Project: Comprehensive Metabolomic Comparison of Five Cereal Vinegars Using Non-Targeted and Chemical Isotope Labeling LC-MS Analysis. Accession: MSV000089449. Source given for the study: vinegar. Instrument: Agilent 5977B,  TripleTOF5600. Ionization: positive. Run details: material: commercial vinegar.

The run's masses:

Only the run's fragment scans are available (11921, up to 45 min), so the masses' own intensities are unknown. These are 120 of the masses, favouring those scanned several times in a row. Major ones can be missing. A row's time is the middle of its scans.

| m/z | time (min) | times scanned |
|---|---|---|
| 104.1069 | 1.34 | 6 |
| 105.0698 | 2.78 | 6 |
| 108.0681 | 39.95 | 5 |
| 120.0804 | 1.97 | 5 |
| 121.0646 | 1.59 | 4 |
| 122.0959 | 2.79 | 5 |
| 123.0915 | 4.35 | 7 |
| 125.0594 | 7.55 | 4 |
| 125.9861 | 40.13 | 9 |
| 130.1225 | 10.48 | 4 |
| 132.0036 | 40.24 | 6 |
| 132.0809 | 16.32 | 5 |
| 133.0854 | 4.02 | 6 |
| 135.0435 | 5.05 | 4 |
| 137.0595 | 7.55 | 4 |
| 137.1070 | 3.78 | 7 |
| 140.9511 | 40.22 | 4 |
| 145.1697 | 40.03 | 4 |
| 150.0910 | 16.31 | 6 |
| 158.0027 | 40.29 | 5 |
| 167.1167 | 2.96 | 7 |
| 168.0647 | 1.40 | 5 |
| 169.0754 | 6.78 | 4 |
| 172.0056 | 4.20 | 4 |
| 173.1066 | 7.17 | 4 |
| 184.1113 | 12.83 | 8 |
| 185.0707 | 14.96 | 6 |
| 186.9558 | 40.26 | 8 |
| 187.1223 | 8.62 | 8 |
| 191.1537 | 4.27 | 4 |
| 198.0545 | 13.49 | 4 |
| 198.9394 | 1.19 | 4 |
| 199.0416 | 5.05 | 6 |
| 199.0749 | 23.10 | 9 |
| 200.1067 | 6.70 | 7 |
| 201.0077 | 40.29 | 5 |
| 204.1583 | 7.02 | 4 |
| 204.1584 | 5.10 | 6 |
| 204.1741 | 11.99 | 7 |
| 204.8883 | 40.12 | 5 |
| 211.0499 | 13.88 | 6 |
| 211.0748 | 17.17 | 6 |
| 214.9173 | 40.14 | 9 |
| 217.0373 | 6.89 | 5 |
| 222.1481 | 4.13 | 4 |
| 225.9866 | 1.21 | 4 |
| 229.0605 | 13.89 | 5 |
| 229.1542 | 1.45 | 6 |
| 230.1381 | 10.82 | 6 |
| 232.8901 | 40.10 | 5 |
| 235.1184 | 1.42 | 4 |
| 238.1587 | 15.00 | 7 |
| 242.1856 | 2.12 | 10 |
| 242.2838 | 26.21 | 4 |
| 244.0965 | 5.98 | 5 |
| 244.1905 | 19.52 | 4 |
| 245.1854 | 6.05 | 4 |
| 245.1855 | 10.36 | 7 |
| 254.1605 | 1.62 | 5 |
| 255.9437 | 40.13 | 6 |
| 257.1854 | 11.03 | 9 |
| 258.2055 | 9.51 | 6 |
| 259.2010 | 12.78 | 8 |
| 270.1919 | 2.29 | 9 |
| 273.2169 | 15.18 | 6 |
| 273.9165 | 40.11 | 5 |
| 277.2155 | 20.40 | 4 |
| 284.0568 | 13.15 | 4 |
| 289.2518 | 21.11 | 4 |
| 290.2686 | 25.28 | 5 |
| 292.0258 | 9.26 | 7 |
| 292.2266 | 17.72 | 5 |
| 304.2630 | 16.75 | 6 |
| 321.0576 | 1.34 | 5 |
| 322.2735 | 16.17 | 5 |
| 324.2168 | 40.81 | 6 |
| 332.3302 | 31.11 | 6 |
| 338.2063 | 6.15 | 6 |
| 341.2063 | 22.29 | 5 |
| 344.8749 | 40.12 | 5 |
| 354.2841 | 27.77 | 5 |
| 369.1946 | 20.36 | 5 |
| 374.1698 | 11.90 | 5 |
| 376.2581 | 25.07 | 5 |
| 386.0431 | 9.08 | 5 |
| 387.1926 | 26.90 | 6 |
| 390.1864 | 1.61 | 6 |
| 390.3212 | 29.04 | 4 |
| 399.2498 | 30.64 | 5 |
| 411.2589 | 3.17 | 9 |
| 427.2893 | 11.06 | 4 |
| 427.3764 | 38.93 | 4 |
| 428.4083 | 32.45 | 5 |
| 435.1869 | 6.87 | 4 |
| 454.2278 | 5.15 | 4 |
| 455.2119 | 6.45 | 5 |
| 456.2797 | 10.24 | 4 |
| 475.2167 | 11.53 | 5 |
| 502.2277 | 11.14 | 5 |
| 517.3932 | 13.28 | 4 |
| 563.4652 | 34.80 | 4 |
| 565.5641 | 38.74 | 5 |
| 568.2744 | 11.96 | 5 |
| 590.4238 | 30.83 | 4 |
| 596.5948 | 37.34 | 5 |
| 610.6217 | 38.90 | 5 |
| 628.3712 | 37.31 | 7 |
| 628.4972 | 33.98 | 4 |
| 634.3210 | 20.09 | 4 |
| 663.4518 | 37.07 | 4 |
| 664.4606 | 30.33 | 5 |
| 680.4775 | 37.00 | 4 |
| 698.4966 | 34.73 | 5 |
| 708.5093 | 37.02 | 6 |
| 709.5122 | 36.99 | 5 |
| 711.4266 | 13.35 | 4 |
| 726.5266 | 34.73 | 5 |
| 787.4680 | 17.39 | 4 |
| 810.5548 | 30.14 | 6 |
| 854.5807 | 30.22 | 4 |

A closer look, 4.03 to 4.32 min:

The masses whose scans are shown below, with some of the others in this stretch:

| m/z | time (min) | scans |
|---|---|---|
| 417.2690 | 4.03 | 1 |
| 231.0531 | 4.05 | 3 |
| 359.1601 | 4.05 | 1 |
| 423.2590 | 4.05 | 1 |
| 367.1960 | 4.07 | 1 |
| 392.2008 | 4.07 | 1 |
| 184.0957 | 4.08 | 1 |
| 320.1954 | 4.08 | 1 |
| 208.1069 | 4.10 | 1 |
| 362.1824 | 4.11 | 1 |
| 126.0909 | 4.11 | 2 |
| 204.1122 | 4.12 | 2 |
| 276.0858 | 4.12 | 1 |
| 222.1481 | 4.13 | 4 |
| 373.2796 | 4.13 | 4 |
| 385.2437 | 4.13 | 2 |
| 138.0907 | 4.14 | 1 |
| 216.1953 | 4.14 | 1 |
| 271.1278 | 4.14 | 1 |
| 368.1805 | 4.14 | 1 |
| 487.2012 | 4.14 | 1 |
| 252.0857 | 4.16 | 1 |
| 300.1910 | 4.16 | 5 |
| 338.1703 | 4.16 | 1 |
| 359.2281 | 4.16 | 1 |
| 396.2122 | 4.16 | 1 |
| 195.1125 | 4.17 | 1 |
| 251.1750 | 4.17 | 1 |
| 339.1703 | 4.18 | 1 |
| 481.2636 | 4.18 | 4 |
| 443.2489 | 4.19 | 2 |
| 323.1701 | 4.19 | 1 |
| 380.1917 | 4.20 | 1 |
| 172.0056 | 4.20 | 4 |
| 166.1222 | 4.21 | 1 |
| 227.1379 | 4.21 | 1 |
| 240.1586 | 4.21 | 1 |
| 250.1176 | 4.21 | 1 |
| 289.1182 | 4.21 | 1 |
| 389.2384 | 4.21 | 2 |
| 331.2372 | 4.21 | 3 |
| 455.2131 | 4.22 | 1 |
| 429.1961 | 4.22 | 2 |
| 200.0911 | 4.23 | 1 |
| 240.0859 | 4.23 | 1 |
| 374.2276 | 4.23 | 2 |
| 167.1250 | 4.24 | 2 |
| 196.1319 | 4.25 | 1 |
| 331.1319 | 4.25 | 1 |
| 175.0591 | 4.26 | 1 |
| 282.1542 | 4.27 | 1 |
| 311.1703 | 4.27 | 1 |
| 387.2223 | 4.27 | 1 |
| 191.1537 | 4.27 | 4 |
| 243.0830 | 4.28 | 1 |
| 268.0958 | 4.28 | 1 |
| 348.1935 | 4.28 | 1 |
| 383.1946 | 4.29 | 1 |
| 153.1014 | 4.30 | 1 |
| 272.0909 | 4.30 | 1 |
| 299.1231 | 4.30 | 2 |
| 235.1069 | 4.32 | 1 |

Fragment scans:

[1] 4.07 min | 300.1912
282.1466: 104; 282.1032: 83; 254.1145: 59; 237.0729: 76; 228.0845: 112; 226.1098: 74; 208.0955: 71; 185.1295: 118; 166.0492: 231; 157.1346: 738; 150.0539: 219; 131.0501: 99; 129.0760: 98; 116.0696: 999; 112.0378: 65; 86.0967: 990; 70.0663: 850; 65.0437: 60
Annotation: Ion C14H26N3O4+, likely [M+H]+ of C14H25N3O4; structure open. (p = 0.94).
Assigned peaks: 70.0663 C4H8N+; 86.0967 C5H12N+; 116.0696 C5H10NO2+ loss of C9H16N2O2; 131.0501 C9H7O+; 157.1346 C8H17N2O+ loss of C6H9NO3; 185.1295 C9H17N2O2+ loss of C5H9NO2; 208.0955 C11H14NO3+
Possible structures for C14H25N3O4 [M+H]+ (probability): Ala-Ile-Pro, CCC(C)C(NC(=O)C(C)N)C(=O)N1CCCC1C(=O)O 0.11; Ala-Leu-Pro, CC(C)CC(NC(=O)C(C)N)C(=O)N1CCCC1C(=O)O 0.09; none of these 0.80

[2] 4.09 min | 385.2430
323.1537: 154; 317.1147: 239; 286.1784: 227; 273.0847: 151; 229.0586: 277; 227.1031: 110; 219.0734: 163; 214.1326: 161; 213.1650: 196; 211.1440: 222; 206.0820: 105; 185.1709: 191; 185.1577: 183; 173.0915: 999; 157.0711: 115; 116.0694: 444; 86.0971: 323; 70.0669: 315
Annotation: Ion C18H33N4O5+, likely [M+H]+ of C18H32N4O5; structure open. (p = 0.72).
Assigned peaks: 86.0971 C5H12N+; 157.0711 C5H9N4O2+; 173.0915 C7H13N2O3+; 206.0820 C11H12NO3+; 211.1440 C11H19N2O2+ loss of C7H14N2O3; 213.1650 C16H21+; 219.0734 C6H11N4O5+ loss of C12H22; 227.1031 C10H15N2O4+ loss of C8H18N2O
Possible structures for C18H32N4O5 [M+H]+ (probability): CC(C)CC(NC(=O)C(N)C(C)C)C(=O)NCC(=O)N1CCCC1C(=O)O 0.10; CC(C)CC(NC(=O)C(N)C(C)C)C(=O)N1CCCC1C(=O)NCC(=O)O 0.09; none of these 0.81

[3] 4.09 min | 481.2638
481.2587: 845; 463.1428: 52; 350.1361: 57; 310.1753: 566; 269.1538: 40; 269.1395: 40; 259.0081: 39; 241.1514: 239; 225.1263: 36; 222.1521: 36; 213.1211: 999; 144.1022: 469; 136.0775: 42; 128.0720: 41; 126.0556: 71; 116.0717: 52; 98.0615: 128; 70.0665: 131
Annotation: Small ions: 126.0556 C6H8NO2+, 116.0717 C5H10NO2+. No confident formula. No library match.

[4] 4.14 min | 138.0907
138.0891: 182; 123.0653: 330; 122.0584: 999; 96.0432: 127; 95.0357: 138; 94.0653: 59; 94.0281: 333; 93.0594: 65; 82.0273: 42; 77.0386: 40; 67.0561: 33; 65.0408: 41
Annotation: Tentative composition C8H12NO+. May be an in-source fragment. Some main peaks are unassigned, so the spectrum may be mixed.

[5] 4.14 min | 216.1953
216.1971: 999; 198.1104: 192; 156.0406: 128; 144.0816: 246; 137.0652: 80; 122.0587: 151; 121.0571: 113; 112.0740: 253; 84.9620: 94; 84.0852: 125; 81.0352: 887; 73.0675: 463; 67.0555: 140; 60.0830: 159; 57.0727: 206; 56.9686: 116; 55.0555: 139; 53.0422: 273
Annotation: No confident formula. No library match.

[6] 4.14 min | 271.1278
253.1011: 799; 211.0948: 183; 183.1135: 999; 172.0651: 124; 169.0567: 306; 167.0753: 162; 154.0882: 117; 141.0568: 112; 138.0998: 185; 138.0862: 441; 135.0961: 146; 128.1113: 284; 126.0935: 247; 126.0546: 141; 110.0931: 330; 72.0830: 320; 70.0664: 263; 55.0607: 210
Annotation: Ion C12H19N2O5+, likely [M+H]+ of C12H18N2O5; structure open. Some main peaks are unassigned, so the spectrum may be mixed.

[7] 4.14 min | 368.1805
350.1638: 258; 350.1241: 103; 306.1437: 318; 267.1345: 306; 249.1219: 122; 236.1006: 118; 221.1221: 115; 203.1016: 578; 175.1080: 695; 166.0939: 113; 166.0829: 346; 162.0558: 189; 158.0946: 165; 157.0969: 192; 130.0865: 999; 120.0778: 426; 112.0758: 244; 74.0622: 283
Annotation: Ion C17H26N3O6+, likely [M+H]+ of C17H25N3O6; structure open. (p = 0.96).
Assigned peaks: 112.0758 C6H10NO+; 120.0778 C3H10N3O2+; 130.0865 C6H12NO2+; 157.0969 C7H13N2O2+; 162.0558 C9H8NO2+; 166.0829 C4H12N3O4+; 175.1080 C7H15N2O3+ loss of C10H11NO3; 203.1016 C8H15N2O4+ loss of C9H11NO2; 249.1219 C13H17N2O3+ loss of C4H9NO3; 267.1345 C13H19N2O4+ loss of C4H7NO2; 306.1437 C15H20N3O4+ loss of C2H6O2
Possible structures for C17H25N3O6 [M+H]+ (probability): Thr-Thr-Phe, CC(O)C(N)C(=O)NC(C(=O)NC(Cc1ccccc1)C(=O)O)C(C)O 0.52; none of these 0.48

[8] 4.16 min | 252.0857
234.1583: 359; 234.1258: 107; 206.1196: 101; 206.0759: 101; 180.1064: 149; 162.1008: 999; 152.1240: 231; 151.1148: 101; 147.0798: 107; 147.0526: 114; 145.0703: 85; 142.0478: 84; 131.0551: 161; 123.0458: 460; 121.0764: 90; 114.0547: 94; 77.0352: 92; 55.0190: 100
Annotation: Small ions: 114.0547 C5H8NO2+, 55.0190 C3H3O+. No confident formula. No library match.

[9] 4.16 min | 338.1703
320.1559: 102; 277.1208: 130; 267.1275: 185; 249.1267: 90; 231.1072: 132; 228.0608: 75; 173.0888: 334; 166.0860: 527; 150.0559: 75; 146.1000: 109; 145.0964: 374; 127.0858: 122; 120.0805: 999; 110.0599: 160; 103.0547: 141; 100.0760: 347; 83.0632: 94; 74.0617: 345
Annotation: Tentatively Ala-Thr-Phe, CC(N)C(=O)NC(C(=O)NC(Cc1ccccc1)C(=O)O)C(C)O or a related isomer (C16H23N3O5, [M+H]+). (p = 0.61).
Assigned peaks: 100.0760 C5H10NO+; 103.0547 C8H7+; 110.0599 C6H8NO+; 120.0805 C8H10N+; 127.0858 C6H11N2O+; 145.0964 C6H13N2O2+ loss of C10H11NO3; 150.0559 C8H8NO2+ loss of C8H16N2O3; 166.0860 C9H12NO2+ loss of C7H12N2O3; 228.0608 C8H10N3O5+ loss of C8H14

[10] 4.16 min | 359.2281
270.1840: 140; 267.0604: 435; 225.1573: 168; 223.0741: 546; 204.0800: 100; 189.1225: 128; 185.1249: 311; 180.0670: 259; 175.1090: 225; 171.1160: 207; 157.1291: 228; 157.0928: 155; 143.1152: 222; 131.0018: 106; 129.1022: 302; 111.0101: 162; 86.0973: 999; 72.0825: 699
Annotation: Tentative composition C16H31N4O5+.

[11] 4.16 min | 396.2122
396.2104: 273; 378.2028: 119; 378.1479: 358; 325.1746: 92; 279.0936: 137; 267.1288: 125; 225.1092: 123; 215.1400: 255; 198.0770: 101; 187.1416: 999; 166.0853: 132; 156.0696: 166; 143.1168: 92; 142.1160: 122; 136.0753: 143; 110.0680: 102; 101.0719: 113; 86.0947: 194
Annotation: Tentative composition C19H30N3O6+.

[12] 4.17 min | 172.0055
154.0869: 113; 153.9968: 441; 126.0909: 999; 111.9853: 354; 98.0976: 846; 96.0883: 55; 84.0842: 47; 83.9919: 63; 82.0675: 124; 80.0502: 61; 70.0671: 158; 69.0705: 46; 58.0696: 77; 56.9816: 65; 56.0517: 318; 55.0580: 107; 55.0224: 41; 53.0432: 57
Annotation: The ion is C6H6NO3S+. Some main peaks are unassigned, so the spectrum may be mixed.

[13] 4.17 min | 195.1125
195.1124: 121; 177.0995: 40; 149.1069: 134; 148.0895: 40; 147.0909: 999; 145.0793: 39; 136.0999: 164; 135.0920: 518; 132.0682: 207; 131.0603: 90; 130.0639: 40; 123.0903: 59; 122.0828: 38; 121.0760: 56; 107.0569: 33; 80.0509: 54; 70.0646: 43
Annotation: Ion C10H15N2O2+, likely [M+H]+ of C10H14N2O2; structure open. (p = 0.93).
Assigned peaks: 70.0646 C4H8N+ loss of C6H7NO2; 121.0760 C7H9N2+ loss of C3H6O2; 131.0603 C8H7N2+; 132.0682 C8H8N2+•; 135.0920 C8H11N2+ loss of C2H4O2; 136.0999 C8H12N2+•; 147.0909 C9H11N2+ loss of CH4O2; 149.1069 C9H13N2+ loss of CH2O2; 195.1124 precursor
Possible structures for C10H14N2O2 [M+H]+ (probability): [3-(4,6-dimethylpyrimidin-2-yl)oxetan-3-yl]methanol, Cc1cc(C)nc(C2(CO)COC2)n1 0.10; none of these 0.90

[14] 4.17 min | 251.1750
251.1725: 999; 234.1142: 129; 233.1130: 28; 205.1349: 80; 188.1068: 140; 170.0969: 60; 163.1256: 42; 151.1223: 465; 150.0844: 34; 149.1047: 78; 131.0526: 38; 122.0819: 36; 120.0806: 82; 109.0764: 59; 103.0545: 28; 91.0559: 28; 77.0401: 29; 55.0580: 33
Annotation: Mass differences fit C2H6O to 205.1349. Small ions: 120.0806 C8H10N+, 109.0764 C6H9N2+, 103.0545 C8H7+. Formula candidates: C14H23N2O2+ 0.30. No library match.

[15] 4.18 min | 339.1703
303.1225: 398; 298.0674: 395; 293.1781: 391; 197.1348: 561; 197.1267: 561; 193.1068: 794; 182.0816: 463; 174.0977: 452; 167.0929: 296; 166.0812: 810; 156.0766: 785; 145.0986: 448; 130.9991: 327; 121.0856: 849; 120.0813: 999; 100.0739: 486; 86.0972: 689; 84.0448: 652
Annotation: Small ions: 121.0856 C5H13O3+, 120.0813 C8H10N+, 86.0972 C5H12N+, 84.0448 C4H6NO+. No confident formula. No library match.

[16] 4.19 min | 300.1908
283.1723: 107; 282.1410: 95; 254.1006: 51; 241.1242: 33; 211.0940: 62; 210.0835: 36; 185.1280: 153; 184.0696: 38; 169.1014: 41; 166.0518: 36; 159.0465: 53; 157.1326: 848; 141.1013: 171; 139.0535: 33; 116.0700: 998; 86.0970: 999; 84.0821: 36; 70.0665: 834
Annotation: Ion C14H26N3O4+, likely [M+H]+ of C14H25N3O4; structure open. (p = 0.96).
Assigned peaks: 86.0970 C5H12N+; 116.0700 C5H10NO2+ loss of C9H16N2O2; 141.1013 C7H13N2O+ loss of C7H13NO3; 157.1326 C8H17N2O+ loss of C6H9NO3; 169.1014 C13H13+; 185.1280 C9H17N2O2+ loss of C5H9NO2
Possible structures for C14H25N3O4 [M+H]+ (probability): Ala-Ile-Pro, CCC(C)C(NC(=O)C(C)N)C(=O)N1CCCC1C(=O)O 0.11; Ala-Leu-Pro, CC(C)CC(NC(=O)C(C)N)C(=O)N1CCCC1C(=O)O 0.09; none of these 0.80

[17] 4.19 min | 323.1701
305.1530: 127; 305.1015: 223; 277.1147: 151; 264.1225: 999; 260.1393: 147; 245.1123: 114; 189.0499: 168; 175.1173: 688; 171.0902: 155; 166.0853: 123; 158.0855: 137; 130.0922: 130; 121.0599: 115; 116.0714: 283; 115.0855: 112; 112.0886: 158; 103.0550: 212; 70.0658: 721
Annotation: Small ions: 116.0714 C5H10NO2+, 103.0550 C8H7+, 70.0658 C4H8N+. No confident formula. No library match.

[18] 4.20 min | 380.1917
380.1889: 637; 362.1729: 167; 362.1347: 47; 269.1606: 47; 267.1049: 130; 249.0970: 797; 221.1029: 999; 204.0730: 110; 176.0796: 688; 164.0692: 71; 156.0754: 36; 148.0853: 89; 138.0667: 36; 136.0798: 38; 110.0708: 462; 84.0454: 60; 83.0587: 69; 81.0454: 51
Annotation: Small ions: 110.0708 C5H8N3+, 84.0454 C4H6NO+, 81.0454 C4H5N2+. No confident formula. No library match.

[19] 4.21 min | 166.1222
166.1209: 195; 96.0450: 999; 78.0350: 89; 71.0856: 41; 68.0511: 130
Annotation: The ion is C10H16NO+. (p = 1.00).
Assigned peaks: 71.0856 C5H11+ loss of C5H5NO; 78.0350 C5H4N+ loss of C5H12O; 96.0450 C5H6NO+ loss of C5H10; 166.1209 precursor

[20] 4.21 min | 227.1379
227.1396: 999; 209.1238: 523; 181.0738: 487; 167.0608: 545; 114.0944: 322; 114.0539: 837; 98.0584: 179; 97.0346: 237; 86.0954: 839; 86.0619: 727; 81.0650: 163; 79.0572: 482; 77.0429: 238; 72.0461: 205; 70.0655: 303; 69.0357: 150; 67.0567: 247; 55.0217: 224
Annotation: Ion C11H19N2O3+, likely [M+H]+ of C11H18N2O3; structure open.

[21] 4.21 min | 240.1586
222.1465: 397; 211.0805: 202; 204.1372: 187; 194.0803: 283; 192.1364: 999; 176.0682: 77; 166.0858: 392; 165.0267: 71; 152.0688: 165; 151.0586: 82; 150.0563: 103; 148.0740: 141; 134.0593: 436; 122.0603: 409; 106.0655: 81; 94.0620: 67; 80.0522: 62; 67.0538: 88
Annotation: Ion C13H22NO3+, likely [M+H]+ of C13H21NO3; structure open. Some main peaks are unassigned, so the spectrum may be mixed.

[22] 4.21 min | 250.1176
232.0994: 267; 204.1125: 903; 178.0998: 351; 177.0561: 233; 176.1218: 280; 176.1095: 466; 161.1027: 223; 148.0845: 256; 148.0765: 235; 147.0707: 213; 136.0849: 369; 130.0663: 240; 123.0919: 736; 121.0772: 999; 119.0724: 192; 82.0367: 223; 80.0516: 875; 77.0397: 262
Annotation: Ion C12H16N3O3+, likely [M+H]+ of C12H15N3O3; structure open. (p = 0.81).
Assigned peaks: 77.0397 C6H5+ loss of C6H11N3O3; 119.0724 C8H9N+•; 121.0772 C7H9N2+ loss of C5H7NO3; 123.0919 C7H11N2+ loss of C5H5NO3; 130.0663 C9H8N+ loss of C3H8N2O3; 148.0765 C9H10NO+ loss of C3H6N2O2; 178.0998 C11H14O2+•; 204.1125 C11H14N3O+ loss of CH2O2

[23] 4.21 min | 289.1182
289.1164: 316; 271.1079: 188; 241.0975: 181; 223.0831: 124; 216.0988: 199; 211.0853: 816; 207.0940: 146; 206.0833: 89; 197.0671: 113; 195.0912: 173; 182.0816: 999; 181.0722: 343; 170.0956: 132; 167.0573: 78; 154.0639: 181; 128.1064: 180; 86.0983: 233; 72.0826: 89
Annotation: Ion C15H17N2O4+, likely [M+H]+ of C15H16N2O4; structure open. (p = 0.94).
Assigned peaks: 170.0956 C12H12N+ loss of C3H5NO4; 182.0816 C9H12NO3+ loss of C6H5NO; 195.0912 C13H11N2+ loss of C2H6O4; 197.0671 C9H11NO4+•; 211.0853 C13H11N2O+ loss of C2H6O3; 223.0831 C11H13NO4+•; 241.0975 C14H13N2O2+ loss of CH4O2; 271.1079 C15H15N2O3+ loss of H2O; 289.1164 precursor
Possible structures for C15H16N2O4 [M+H]+ (probability): OCC(O)C(O)C(O)c1nccc2c1[nH]c1ccccc12 (in silico) 0.15; none of these 0.85

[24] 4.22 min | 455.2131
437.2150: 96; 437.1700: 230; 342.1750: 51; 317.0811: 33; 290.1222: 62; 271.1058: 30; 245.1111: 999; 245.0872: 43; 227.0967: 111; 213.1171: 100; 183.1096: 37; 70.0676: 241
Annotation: Ion C20H31N4O8+, likely [M+H]+ of C20H30N4O8; structure open. (p = 0.92).
Assigned peaks: 245.0872 C8H13N4O5+; 245.1111 C5H17N4O7+
Possible structures for C20H30N4O8 [M+H]+ (probability): CC(C)C(NC(=O)C1CCC(=O)N1)C(=O)N1CCCC1C(=O)NC(CCC(=O)O)C(=O)O (in silico) 0.10; none of these 0.90

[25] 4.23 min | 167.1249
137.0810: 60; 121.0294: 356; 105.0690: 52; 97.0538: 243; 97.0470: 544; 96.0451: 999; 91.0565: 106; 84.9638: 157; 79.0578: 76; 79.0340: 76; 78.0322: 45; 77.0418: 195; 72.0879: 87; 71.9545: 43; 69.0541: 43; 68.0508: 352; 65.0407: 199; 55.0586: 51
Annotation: Tentative composition C10H16NO+. What was isolated is the M+1 isotope of that ion.

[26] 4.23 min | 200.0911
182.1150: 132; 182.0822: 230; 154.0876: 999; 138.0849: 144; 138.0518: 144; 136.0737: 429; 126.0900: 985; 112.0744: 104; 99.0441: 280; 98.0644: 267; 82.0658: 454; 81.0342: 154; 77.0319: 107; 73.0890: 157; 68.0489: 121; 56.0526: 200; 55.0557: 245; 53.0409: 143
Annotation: The ion is C9H14NO4+. A better scan would help confirm this.

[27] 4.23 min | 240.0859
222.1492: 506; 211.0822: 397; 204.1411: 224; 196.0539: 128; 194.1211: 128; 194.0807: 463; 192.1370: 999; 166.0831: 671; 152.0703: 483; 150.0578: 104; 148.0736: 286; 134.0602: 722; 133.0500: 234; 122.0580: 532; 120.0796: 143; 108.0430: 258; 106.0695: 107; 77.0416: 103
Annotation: Ion C11H14NO5+, likely [M+H]+ of C11H13NO5; structure open.

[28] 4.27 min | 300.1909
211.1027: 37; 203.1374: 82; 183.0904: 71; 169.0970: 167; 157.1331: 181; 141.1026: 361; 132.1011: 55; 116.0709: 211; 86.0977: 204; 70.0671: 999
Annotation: Ion C14H26N3O4+, likely [M+H]+ of C14H25N3O4; structure open.

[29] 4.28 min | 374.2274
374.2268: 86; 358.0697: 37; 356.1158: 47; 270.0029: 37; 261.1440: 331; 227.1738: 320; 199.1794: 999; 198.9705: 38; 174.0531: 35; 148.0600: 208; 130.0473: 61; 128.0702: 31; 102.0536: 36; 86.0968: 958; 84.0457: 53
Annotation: Tentatively Ile-Ile-Glu, CCC(C)C(N)C(=O)NC(C(=O)NC(CCC(=O)O)C(=O)O)C(C)CC or a related isomer (C17H31N3O6, [M+H]+). (p = 0.51).
Assigned peaks: 86.0968 C5H12N+; 148.0600 C5H10NO4+; 199.1794 C11H23N2O+ loss of C6H9NO5; 261.1440 C11H21N2O5+ loss of C6H11NO; 374.2268 precursor
Possible structures for C17H31N3O6 [M+H]+ (probability): Ile-Ile-Glu, CCC(C)C(N)C(=O)NC(C(=O)NC(CCC(=O)O)C(=O)O)C(C)CC 0.08; Leu-Leu-Glu, CC(C)CC(N)C(=O)NC(CC(C)C)C(=O)NC(CCC(=O)O)C(=O)O 0.08; Ile-Leu-Glu, CCC(C)C(N)C(=O)NC(CC(C)C)C(=O)NC(CCC(=O)O)C(=O)O 0.07; Leu-Ile-Glu, CCC(C)C(NC(=O)C(N)CC(C)C)C(=O)NC(CCC(=O)O)C(=O)O 0.05; none of these 0.72

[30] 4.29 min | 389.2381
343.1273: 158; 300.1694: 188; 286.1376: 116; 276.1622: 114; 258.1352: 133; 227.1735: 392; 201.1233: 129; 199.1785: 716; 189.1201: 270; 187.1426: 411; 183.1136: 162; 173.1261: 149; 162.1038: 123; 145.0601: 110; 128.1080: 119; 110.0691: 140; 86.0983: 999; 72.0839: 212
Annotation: Small ions: 145.0601 C5H9N2O3+, 128.1080 C7H14NO+. No confident formula. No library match.

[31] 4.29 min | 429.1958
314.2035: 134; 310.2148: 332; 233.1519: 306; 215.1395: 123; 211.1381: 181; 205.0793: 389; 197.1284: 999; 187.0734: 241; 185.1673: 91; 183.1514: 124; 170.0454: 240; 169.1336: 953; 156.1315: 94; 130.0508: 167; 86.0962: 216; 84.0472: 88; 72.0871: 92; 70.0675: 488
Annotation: Small ions: 130.0508 C5H8NO3+, 86.0962 C5H12N+. No confident formula. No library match.

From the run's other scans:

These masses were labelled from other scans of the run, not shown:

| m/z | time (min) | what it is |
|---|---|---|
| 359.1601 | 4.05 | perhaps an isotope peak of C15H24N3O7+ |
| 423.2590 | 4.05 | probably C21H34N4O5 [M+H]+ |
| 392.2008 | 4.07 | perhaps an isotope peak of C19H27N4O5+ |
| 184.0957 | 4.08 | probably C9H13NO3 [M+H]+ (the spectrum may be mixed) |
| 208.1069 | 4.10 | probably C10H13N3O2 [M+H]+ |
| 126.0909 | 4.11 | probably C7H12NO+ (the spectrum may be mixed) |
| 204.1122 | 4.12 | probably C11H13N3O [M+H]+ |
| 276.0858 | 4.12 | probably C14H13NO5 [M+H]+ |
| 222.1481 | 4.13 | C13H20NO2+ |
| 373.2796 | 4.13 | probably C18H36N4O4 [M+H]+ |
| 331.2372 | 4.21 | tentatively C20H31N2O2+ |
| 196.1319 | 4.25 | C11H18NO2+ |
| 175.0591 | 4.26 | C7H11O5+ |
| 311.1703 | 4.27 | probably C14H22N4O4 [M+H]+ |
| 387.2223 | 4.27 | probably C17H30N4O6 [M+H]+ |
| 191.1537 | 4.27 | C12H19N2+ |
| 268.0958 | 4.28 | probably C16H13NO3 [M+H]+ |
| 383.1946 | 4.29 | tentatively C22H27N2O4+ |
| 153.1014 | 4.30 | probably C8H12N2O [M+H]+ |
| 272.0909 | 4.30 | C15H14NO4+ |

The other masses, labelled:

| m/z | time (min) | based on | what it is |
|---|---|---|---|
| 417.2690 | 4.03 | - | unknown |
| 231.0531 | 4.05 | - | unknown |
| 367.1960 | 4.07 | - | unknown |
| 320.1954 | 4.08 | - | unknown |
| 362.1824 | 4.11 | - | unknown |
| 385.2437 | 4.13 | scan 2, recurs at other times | probably C18H32N4O5 [M+H]+ (perhaps background, or a peak's tail) |
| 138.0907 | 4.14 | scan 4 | tentatively C8H12NO+ (the spectrum may be mixed) |
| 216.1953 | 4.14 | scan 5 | unknown |
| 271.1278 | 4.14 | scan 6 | probably C12H18N2O5 [M+H]+ (the spectrum may be mixed) |
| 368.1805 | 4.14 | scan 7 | probably C17H25N3O6 [M+H]+ |
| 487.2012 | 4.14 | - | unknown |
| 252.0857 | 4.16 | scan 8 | unknown |
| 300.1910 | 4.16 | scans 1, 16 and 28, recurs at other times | probably C14H25N3O4 [M+H]+ (perhaps background, or a peak's tail) |
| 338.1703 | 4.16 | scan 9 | tentatively Ala-Thr-Phe or an isomer, C16H23N3O5 [M+H]+ |
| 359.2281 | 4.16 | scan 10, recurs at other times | tentatively C16H31N4O5+ (perhaps background, or a peak's tail) |
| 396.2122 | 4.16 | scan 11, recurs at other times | tentatively C19H30N3O6+ (perhaps background, or a peak's tail) |
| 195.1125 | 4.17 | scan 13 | probably C10H14N2O2 [M+H]+ |
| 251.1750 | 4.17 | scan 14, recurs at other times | unknown (perhaps background, or a peak's tail) |
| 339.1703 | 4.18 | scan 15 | unknown |
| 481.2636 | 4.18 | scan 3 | unknown |
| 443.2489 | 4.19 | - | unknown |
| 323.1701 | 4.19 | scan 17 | unknown |
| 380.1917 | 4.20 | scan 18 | unknown |
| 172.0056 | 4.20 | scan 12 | probably C6H6NO3S+ (the spectrum may be mixed) |
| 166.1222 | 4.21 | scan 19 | C10H16NO+ |
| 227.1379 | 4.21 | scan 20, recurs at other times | probably C11H18N2O3 [M+H]+ (perhaps background, or a peak's tail) |
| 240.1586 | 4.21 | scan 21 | probably C13H21NO3 [M+H]+ (the spectrum may be mixed) |
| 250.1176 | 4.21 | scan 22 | probably C12H15N3O3 [M+H]+ |
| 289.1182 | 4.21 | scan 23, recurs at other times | probably C15H16N2O4 [M+H]+ (perhaps background, or a peak's tail) |
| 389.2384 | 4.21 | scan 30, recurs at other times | unknown (perhaps background, or a peak's tail) |
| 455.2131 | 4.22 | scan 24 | probably C20H30N4O8 [M+H]+ |
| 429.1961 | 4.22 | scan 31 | unknown |
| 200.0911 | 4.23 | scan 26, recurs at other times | probably C9H14NO4+ (perhaps background, or a peak's tail) |
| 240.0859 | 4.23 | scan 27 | probably C11H13NO5 [M+H]+ |
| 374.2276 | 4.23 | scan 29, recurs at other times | tentatively Ile-Ile-Glu or an isomer, C17H31N3O6 [M+H]+ (perhaps background, or a peak's tail) |
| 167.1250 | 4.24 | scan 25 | perhaps an isotope peak of C10H16NO+ |
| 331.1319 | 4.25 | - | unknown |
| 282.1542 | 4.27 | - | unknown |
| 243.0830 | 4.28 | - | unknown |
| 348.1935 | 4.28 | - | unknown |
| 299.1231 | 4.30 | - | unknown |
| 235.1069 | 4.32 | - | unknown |